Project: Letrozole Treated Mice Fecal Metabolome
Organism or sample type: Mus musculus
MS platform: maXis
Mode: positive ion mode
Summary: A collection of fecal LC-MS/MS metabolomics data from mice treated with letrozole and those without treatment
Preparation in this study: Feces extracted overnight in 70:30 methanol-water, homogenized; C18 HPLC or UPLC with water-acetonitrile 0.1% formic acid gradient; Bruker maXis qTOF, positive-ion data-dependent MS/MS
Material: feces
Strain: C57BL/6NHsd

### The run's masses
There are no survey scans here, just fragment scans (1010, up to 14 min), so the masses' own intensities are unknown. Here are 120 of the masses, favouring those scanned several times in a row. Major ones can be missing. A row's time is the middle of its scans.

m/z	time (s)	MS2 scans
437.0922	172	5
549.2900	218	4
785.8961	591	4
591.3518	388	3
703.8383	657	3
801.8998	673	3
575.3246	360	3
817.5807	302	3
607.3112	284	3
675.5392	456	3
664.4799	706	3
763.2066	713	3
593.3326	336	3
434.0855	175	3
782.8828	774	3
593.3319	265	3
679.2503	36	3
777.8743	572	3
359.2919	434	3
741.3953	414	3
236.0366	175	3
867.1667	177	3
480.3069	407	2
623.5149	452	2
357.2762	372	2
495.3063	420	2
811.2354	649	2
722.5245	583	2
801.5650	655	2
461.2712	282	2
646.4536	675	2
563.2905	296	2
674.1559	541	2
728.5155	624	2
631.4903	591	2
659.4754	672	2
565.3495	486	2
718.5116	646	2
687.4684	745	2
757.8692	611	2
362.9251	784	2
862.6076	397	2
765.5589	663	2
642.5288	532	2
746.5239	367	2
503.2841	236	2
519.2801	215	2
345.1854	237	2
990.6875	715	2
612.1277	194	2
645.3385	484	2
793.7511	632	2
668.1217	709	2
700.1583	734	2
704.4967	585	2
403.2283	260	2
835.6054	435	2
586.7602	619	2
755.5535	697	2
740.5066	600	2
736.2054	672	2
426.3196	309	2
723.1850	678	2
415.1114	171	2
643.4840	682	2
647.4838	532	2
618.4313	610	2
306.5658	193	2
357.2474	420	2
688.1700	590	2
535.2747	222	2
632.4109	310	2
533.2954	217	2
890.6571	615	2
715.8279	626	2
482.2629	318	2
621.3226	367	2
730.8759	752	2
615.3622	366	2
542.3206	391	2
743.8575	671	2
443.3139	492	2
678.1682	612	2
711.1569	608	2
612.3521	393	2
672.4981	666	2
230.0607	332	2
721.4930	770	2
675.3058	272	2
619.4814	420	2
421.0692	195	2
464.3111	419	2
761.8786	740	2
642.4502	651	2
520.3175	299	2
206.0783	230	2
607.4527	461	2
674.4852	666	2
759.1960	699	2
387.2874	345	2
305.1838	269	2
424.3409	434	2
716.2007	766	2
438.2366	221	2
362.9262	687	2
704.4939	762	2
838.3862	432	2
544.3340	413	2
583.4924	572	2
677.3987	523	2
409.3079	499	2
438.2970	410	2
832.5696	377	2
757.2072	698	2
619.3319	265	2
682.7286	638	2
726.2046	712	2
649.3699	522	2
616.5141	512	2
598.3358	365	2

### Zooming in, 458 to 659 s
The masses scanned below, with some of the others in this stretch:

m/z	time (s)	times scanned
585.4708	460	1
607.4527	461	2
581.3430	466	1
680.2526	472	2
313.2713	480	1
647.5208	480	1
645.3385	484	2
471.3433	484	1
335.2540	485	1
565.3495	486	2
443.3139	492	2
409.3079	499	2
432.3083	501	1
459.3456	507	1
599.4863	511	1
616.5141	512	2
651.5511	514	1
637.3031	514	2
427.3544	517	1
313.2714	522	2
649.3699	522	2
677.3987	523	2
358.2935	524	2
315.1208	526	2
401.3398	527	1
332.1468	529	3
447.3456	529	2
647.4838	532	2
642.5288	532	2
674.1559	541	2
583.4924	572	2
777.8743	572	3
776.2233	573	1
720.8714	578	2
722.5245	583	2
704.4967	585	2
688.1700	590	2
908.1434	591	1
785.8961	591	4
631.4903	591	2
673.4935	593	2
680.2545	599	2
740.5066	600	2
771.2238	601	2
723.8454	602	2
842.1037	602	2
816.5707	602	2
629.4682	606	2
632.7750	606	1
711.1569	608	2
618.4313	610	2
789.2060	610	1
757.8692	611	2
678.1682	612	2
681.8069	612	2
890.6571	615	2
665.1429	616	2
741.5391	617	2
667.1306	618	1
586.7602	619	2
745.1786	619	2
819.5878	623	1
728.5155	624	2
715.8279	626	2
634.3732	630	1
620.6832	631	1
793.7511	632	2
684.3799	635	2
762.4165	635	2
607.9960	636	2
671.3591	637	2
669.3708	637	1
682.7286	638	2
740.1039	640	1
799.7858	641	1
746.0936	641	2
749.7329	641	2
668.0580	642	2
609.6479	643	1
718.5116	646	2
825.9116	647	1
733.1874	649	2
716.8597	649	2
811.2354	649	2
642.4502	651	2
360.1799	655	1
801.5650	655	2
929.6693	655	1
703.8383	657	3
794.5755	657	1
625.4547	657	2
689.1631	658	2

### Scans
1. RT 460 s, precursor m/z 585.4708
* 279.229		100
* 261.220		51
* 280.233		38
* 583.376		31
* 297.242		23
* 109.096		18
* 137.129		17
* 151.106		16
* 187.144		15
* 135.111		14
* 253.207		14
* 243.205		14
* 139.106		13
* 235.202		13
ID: Tentative composition C34H65O7+. A better scan would help confirm this. Some main peaks are unassigned, so the spectrum may be mixed.

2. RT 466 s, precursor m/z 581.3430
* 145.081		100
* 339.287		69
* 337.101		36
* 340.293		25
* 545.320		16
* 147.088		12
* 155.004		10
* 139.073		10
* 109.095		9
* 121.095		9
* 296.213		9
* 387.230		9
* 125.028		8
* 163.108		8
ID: Tentative composition C28H54O10P+. Confidence 0.60.
Fragment ions: m/z 139.073 C8H11O2+; m/z 337.101 C13H22O8P+; m/z 339.287 C21H39O3+; m/z 545.320 C28H50O8P+ (2 H2O lost)

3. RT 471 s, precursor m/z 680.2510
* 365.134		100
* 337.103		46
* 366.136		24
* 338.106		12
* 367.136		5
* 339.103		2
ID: Candidate ion formulas, none certain: C25H47NO18P+ 0.25; C30H43NNaO15+ 0.08; C32H42NO15+ 0.08. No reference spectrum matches.

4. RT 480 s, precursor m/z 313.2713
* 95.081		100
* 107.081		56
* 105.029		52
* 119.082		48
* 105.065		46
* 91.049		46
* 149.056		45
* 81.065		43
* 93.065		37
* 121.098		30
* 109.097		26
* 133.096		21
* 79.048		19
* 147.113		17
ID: No formula scored well. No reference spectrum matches.

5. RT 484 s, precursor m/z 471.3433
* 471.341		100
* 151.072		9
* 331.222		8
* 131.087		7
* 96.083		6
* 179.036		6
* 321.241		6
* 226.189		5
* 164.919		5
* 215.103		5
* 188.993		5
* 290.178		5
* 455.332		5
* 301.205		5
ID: Tentative composition C28H48NaO4+. Another ion of the same compound would help confirm this.

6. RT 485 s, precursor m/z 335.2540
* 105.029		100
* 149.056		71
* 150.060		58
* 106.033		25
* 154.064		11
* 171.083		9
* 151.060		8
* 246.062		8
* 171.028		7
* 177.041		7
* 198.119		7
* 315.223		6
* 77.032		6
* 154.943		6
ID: No formula scored well. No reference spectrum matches.

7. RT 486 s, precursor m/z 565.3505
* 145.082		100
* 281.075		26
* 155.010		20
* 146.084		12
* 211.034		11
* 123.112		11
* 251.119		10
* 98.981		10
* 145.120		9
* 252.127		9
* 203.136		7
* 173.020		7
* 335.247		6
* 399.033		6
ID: Tentative composition C28H54O9P+. Some main peaks are unassigned, so the spectrum may be mixed.

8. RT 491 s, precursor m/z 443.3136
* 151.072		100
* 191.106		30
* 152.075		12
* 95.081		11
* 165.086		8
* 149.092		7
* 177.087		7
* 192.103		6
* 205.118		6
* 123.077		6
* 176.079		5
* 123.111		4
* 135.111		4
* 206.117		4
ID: Tentative composition C28H43O4+. A better scan would help confirm this. Some main peaks are unassigned, so the spectrum may be mixed.

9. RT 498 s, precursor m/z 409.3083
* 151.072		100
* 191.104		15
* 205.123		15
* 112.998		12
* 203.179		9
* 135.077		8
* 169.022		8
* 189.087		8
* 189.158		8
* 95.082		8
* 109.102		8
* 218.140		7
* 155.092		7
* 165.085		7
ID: Tentative composition C28H41O2+. A better scan would help confirm this. Some main peaks are unassigned, so the spectrum may be mixed.

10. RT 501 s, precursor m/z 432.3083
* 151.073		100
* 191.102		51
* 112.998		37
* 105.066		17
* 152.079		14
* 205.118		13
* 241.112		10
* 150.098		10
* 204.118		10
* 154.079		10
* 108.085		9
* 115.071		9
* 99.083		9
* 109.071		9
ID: Ion formula C26H42NO4+; adduct and structure open. A better scan would help confirm this. Some main peaks are unassigned, so the spectrum may be mixed.

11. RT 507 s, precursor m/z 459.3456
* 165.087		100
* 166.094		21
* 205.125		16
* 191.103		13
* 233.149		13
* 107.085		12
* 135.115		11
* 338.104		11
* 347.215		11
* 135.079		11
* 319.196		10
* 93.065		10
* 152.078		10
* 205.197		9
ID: Tentative composition C29H47O4+. A better scan would help confirm this. Some main peaks are unassigned, so the spectrum may be mixed.

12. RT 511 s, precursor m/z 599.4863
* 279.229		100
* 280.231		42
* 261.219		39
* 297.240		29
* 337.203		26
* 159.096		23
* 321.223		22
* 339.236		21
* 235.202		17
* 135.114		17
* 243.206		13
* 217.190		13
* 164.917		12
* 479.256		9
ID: Tentative composition C35H67O7+.
Fragment ions: m/z 235.202 C16H27O+; m/z 261.219 C18H29O+; m/z 279.229 C18H31O2+; m/z 297.240 C18H33O3+; m/z 321.223 C16H33O6+; m/z 339.236 C16H35O7+

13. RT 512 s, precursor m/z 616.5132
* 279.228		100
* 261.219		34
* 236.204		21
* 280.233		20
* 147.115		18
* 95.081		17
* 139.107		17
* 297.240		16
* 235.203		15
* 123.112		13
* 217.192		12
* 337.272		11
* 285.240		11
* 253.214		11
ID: Tentative composition C35H70NO7+.
Fragment ions: m/z 147.115 C11H15+; m/z 217.192 C16H25+; m/z 235.203 C16H27O+; m/z 253.214 C16H29O2+; m/z 261.219 C18H29O+; m/z 279.228 C18H31O2+; m/z 285.240 C17H33O3+; m/z 297.240 C18H33O3+

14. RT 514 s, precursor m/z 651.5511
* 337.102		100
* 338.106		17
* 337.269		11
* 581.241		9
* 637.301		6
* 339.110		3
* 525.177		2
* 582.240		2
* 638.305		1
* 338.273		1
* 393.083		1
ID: Ion formula C38H76NaO6+; adduct and structure open. Another ion of the same compound would help confirm this.

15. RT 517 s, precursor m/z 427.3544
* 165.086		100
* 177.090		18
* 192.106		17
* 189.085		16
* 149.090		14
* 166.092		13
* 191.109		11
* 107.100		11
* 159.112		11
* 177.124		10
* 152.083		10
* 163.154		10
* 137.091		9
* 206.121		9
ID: Tentative composition C29H47O2+. Some main peaks are unassigned, so the spectrum may be mixed.

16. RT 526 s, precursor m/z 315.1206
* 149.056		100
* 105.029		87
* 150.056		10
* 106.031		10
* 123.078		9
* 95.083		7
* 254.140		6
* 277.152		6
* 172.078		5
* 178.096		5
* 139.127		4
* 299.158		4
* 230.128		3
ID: Tentative composition C16H20NaO5+. A better scan would help confirm this. Confidence 0.70.
Possible structures for C16H20O5 [M+Na]+ (probability): 2-[2-(2-prop-2-ynoxyethoxy)ethoxy]ethyl benzoate, C#CCOCCOCCOCCOC(=O)c1ccccc1 (0.27); other (0.73)
Fragment ions: m/z 105.029 C5H6NaO+; m/z 123.078 C8H11O+; m/z 149.056 C7H10NaO2+

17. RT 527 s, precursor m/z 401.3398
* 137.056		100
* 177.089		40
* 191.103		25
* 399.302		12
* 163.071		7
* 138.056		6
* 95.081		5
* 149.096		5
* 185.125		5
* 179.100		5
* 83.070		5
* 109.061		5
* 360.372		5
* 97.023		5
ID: Tentative composition C27H45O2+. The call may need more than this one scan. Some main peaks are unassigned, so the spectrum may be mixed.

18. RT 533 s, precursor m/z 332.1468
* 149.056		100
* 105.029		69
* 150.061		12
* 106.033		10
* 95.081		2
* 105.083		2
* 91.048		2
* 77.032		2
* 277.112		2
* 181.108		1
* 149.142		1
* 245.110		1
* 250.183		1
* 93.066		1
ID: Tentative composition C16H23NNaO5+. Another ion of the same compound would help confirm this. Confidence 0.67.
Fragment ions: m/z 105.029 C5H6NaO+; m/z 149.056 C7H10NaO2+

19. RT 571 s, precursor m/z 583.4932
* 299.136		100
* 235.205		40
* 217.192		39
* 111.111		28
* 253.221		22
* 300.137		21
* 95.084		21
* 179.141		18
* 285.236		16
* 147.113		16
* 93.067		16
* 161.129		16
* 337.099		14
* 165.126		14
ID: Fragments with one fitting formula: 165.126 C11H17O+. No formula scored well. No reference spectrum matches.

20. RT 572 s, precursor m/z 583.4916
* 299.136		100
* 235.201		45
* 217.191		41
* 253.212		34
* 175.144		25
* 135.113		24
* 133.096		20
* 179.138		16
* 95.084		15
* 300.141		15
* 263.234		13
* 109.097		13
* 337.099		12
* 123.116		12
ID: Fragments with one fitting formula: 123.116 C9H15+. No formula scored well. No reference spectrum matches.

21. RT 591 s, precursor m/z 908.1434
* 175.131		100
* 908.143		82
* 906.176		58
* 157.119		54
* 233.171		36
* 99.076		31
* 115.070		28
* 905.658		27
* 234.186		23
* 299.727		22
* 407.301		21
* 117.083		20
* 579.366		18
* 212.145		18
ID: Tentative composition C29H42N7NaO17P3S+. Confidence 0.56.
Possible structures for C29H42N7O17P3S [M+Na]+ (probability): Phenylacetyl-CoA, CC(C)(COP(=O)(O)OP(=O)(O)OCC1OC(n2cnc3c(N)ncnc32)C(O)C1OP(=O)(O)O)C(O)C(=O)NCCC(=O)NCCSC(=O)Cc1ccccc1 (0.46); other (0.54)
Fragment ions: m/z 175.131 C9H19O3+; m/z 234.186 C12H28NOS+; m/z 908.143 precursor

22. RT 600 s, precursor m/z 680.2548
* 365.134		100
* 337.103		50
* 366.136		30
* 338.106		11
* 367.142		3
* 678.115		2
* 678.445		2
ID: Candidate ion formulas, none certain: C32H42NO15+ 0.20. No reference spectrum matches.

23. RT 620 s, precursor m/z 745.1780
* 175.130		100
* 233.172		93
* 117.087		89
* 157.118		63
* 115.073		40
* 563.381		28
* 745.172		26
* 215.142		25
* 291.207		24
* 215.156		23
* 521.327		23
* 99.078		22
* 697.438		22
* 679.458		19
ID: No formula scored well. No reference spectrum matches.

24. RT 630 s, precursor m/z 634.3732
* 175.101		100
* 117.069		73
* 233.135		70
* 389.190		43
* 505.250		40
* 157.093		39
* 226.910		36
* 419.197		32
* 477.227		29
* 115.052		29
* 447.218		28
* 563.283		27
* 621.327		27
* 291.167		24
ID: Fragments with one fitting formula: 117.069 C9H9+, 115.052 C9H7+. No formula scored well. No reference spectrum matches.

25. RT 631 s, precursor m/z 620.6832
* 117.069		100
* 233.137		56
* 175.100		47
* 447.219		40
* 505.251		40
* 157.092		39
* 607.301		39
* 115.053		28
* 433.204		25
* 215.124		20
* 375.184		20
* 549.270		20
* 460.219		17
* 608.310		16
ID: Fragments with one fitting formula: 117.069 C9H9+, 115.053 C9H7+. No formula scored well. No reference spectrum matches.

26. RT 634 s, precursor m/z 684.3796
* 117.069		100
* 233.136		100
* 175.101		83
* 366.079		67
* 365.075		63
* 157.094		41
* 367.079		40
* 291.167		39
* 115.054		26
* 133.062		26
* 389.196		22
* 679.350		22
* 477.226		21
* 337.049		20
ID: Fragments with one fitting formula: 117.069 C9H9+, 115.054 C9H7+. No formula scored well. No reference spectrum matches.

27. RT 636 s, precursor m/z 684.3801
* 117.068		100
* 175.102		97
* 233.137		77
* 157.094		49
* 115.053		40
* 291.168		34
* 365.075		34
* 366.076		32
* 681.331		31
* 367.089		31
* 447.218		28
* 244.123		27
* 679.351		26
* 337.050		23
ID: Fragments with one fitting formula: 117.068 C9H9+, 115.053 C9H7+. No formula scored well. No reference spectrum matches.

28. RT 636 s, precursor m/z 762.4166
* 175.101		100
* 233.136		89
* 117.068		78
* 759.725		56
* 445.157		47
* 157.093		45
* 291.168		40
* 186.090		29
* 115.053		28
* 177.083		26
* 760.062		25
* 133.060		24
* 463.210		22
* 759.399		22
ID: Fragments with one fitting formula: 117.068 C9H9+, 115.053 C9H7+. No formula scored well. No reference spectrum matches.

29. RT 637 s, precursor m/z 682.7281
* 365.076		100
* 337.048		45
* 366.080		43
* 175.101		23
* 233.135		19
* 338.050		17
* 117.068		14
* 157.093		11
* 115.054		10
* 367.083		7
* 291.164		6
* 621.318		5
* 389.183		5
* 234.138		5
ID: Fragments with one fitting formula: 117.068 C9H9+, 115.054 C9H7+. No formula scored well. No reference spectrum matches.

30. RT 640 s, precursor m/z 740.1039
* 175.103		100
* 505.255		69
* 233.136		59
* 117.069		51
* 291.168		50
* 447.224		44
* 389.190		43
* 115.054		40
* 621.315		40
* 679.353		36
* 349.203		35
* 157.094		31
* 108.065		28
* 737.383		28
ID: Fragments with one fitting formula: 117.069 C9H9+, 108.065 C3H10NO3+. No formula scored well. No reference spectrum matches.

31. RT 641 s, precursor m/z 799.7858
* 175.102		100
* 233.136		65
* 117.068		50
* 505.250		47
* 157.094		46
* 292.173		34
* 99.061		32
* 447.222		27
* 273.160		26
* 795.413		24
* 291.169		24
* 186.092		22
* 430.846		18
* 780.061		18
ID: Fragments with one fitting formula: 117.068 C9H9+. No formula scored well. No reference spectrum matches.

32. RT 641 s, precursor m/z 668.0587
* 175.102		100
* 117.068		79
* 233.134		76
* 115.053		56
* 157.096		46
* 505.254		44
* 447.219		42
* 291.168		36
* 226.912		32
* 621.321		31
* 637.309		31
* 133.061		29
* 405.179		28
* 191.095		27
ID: Fragments with one fitting formula: 117.068 C9H9+, 115.053 C9H7+. No formula scored well. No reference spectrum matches.

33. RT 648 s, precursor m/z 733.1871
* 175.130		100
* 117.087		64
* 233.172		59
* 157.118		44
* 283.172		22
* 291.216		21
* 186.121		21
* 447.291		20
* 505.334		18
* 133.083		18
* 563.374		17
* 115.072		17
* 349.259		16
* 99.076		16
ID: No formula scored well. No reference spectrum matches.

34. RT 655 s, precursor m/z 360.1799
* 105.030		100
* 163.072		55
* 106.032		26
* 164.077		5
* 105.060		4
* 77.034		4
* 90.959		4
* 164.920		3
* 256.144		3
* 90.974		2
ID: Tentative composition C20H26NO5+. The call may need more than this one scan. Some main peaks are unassigned, so the spectrum may be mixed.

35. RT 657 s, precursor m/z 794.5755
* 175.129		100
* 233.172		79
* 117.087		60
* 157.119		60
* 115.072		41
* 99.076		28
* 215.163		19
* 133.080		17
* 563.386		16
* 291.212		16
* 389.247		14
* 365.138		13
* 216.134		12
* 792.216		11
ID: Tentative composition C45H80NO10+. Some main peaks are unassigned, so the spectrum may be mixed.

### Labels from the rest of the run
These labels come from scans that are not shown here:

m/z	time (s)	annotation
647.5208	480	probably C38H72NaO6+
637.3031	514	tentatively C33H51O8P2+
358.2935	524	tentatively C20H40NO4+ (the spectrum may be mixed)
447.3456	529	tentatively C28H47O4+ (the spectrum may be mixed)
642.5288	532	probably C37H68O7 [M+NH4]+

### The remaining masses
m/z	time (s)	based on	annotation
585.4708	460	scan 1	tentatively C34H65O7+ (the spectrum may be mixed)
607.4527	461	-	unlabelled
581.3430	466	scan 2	tentatively C28H54O10P+
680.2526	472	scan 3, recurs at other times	unlabelled (perhaps background, or a peak's tail)
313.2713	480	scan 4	unlabelled
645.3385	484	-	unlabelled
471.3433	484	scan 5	tentatively C28H48NaO4+
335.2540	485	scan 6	unlabelled
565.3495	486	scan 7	tentatively C28H54O9P+ (the spectrum may be mixed)
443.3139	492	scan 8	tentatively C28H43O4+ (the spectrum may be mixed)
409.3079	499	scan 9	tentatively C28H41O2+ (the spectrum may be mixed)
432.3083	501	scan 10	probably C26H42NO4+ (the spectrum may be mixed)
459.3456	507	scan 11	tentatively C29H47O4+ (the spectrum may be mixed)
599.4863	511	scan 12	tentatively C35H67O7+
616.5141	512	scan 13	tentatively C35H70NO7+
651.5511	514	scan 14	probably C38H76NaO6+
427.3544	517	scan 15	tentatively C29H47O2+ (the spectrum may be mixed)
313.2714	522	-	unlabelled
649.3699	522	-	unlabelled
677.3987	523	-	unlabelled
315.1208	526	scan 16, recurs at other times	tentatively C16H20NaO5+ (perhaps background, or a peak's tail)
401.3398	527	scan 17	tentatively C27H45O2+ (the spectrum may be mixed)
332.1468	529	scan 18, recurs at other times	tentatively C16H23NNaO5+ (perhaps background, or a peak's tail)
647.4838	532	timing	probably [M+Na]+ of the molecule that gives 642.5288 (C37H68O7)
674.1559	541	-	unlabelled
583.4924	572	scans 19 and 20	unlabelled
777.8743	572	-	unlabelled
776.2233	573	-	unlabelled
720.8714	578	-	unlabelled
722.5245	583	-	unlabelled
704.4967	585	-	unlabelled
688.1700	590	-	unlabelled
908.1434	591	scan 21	tentatively C29H42N7NaO17P3S+
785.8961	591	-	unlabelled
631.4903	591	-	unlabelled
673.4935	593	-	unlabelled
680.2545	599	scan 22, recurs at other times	unlabelled (perhaps background, or a peak's tail)
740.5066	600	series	probably an ethoxylated polymer, in a series with steps of C2H4O
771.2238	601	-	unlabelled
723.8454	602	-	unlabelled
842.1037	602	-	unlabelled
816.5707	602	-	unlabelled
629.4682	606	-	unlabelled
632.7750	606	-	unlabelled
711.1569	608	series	probably an ethoxylated polymer, in a series with steps of C2H4O
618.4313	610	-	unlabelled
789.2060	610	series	probably an ethoxylated polymer, in a series with steps of C2H4O
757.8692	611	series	probably an ethoxylated polymer, in a series with steps of C2H4O
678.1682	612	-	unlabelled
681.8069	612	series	probably an ethoxylated polymer, in a series with steps of C2H4O
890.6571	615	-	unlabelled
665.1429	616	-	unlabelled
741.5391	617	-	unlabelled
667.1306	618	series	probably an ethoxylated polymer, in a series with steps of C2H4O
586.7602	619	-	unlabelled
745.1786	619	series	probably an ethoxylated polymer, in a series with steps of C2H4O
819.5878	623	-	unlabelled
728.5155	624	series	probably an ethoxylated polymer, in a series with steps of C2H4O
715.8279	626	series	probably an ethoxylated polymer, in a series with steps of C2H4O
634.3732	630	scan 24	unlabelled
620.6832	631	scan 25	unlabelled
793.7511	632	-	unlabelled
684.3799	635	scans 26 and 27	unlabelled
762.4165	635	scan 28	unlabelled
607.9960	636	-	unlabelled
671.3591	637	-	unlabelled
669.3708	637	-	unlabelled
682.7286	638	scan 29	unlabelled
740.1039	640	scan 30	unlabelled
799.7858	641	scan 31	unlabelled
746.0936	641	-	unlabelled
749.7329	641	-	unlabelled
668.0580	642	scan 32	unlabelled
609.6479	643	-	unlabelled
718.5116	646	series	probably an ethoxylated polymer, in a series with steps of C2H4O
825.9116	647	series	probably an ethoxylated polymer, in a series with steps of C2H4O
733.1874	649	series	probably an ethoxylated polymer, in a series with steps of C2H4O
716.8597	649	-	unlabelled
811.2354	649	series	probably an ethoxylated polymer, in a series with steps of C2H4O
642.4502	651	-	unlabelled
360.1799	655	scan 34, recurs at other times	tentatively C20H26NO5+ (the spectrum may be mixed) (perhaps background, or a peak's tail)
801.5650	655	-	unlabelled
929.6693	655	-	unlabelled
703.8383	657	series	probably an ethoxylated polymer, in a series with steps of C2H4O
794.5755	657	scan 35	tentatively C45H80NO10+ (the spectrum may be mixed)
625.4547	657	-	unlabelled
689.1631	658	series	probably an ethoxylated polymer, in a series with steps of C2H4O

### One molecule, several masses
- At 532 s, 2 masses probably come from one molecule, C37H68O7: 642.5288 [M+NH4]+ and 647.4838 [M+Na]+.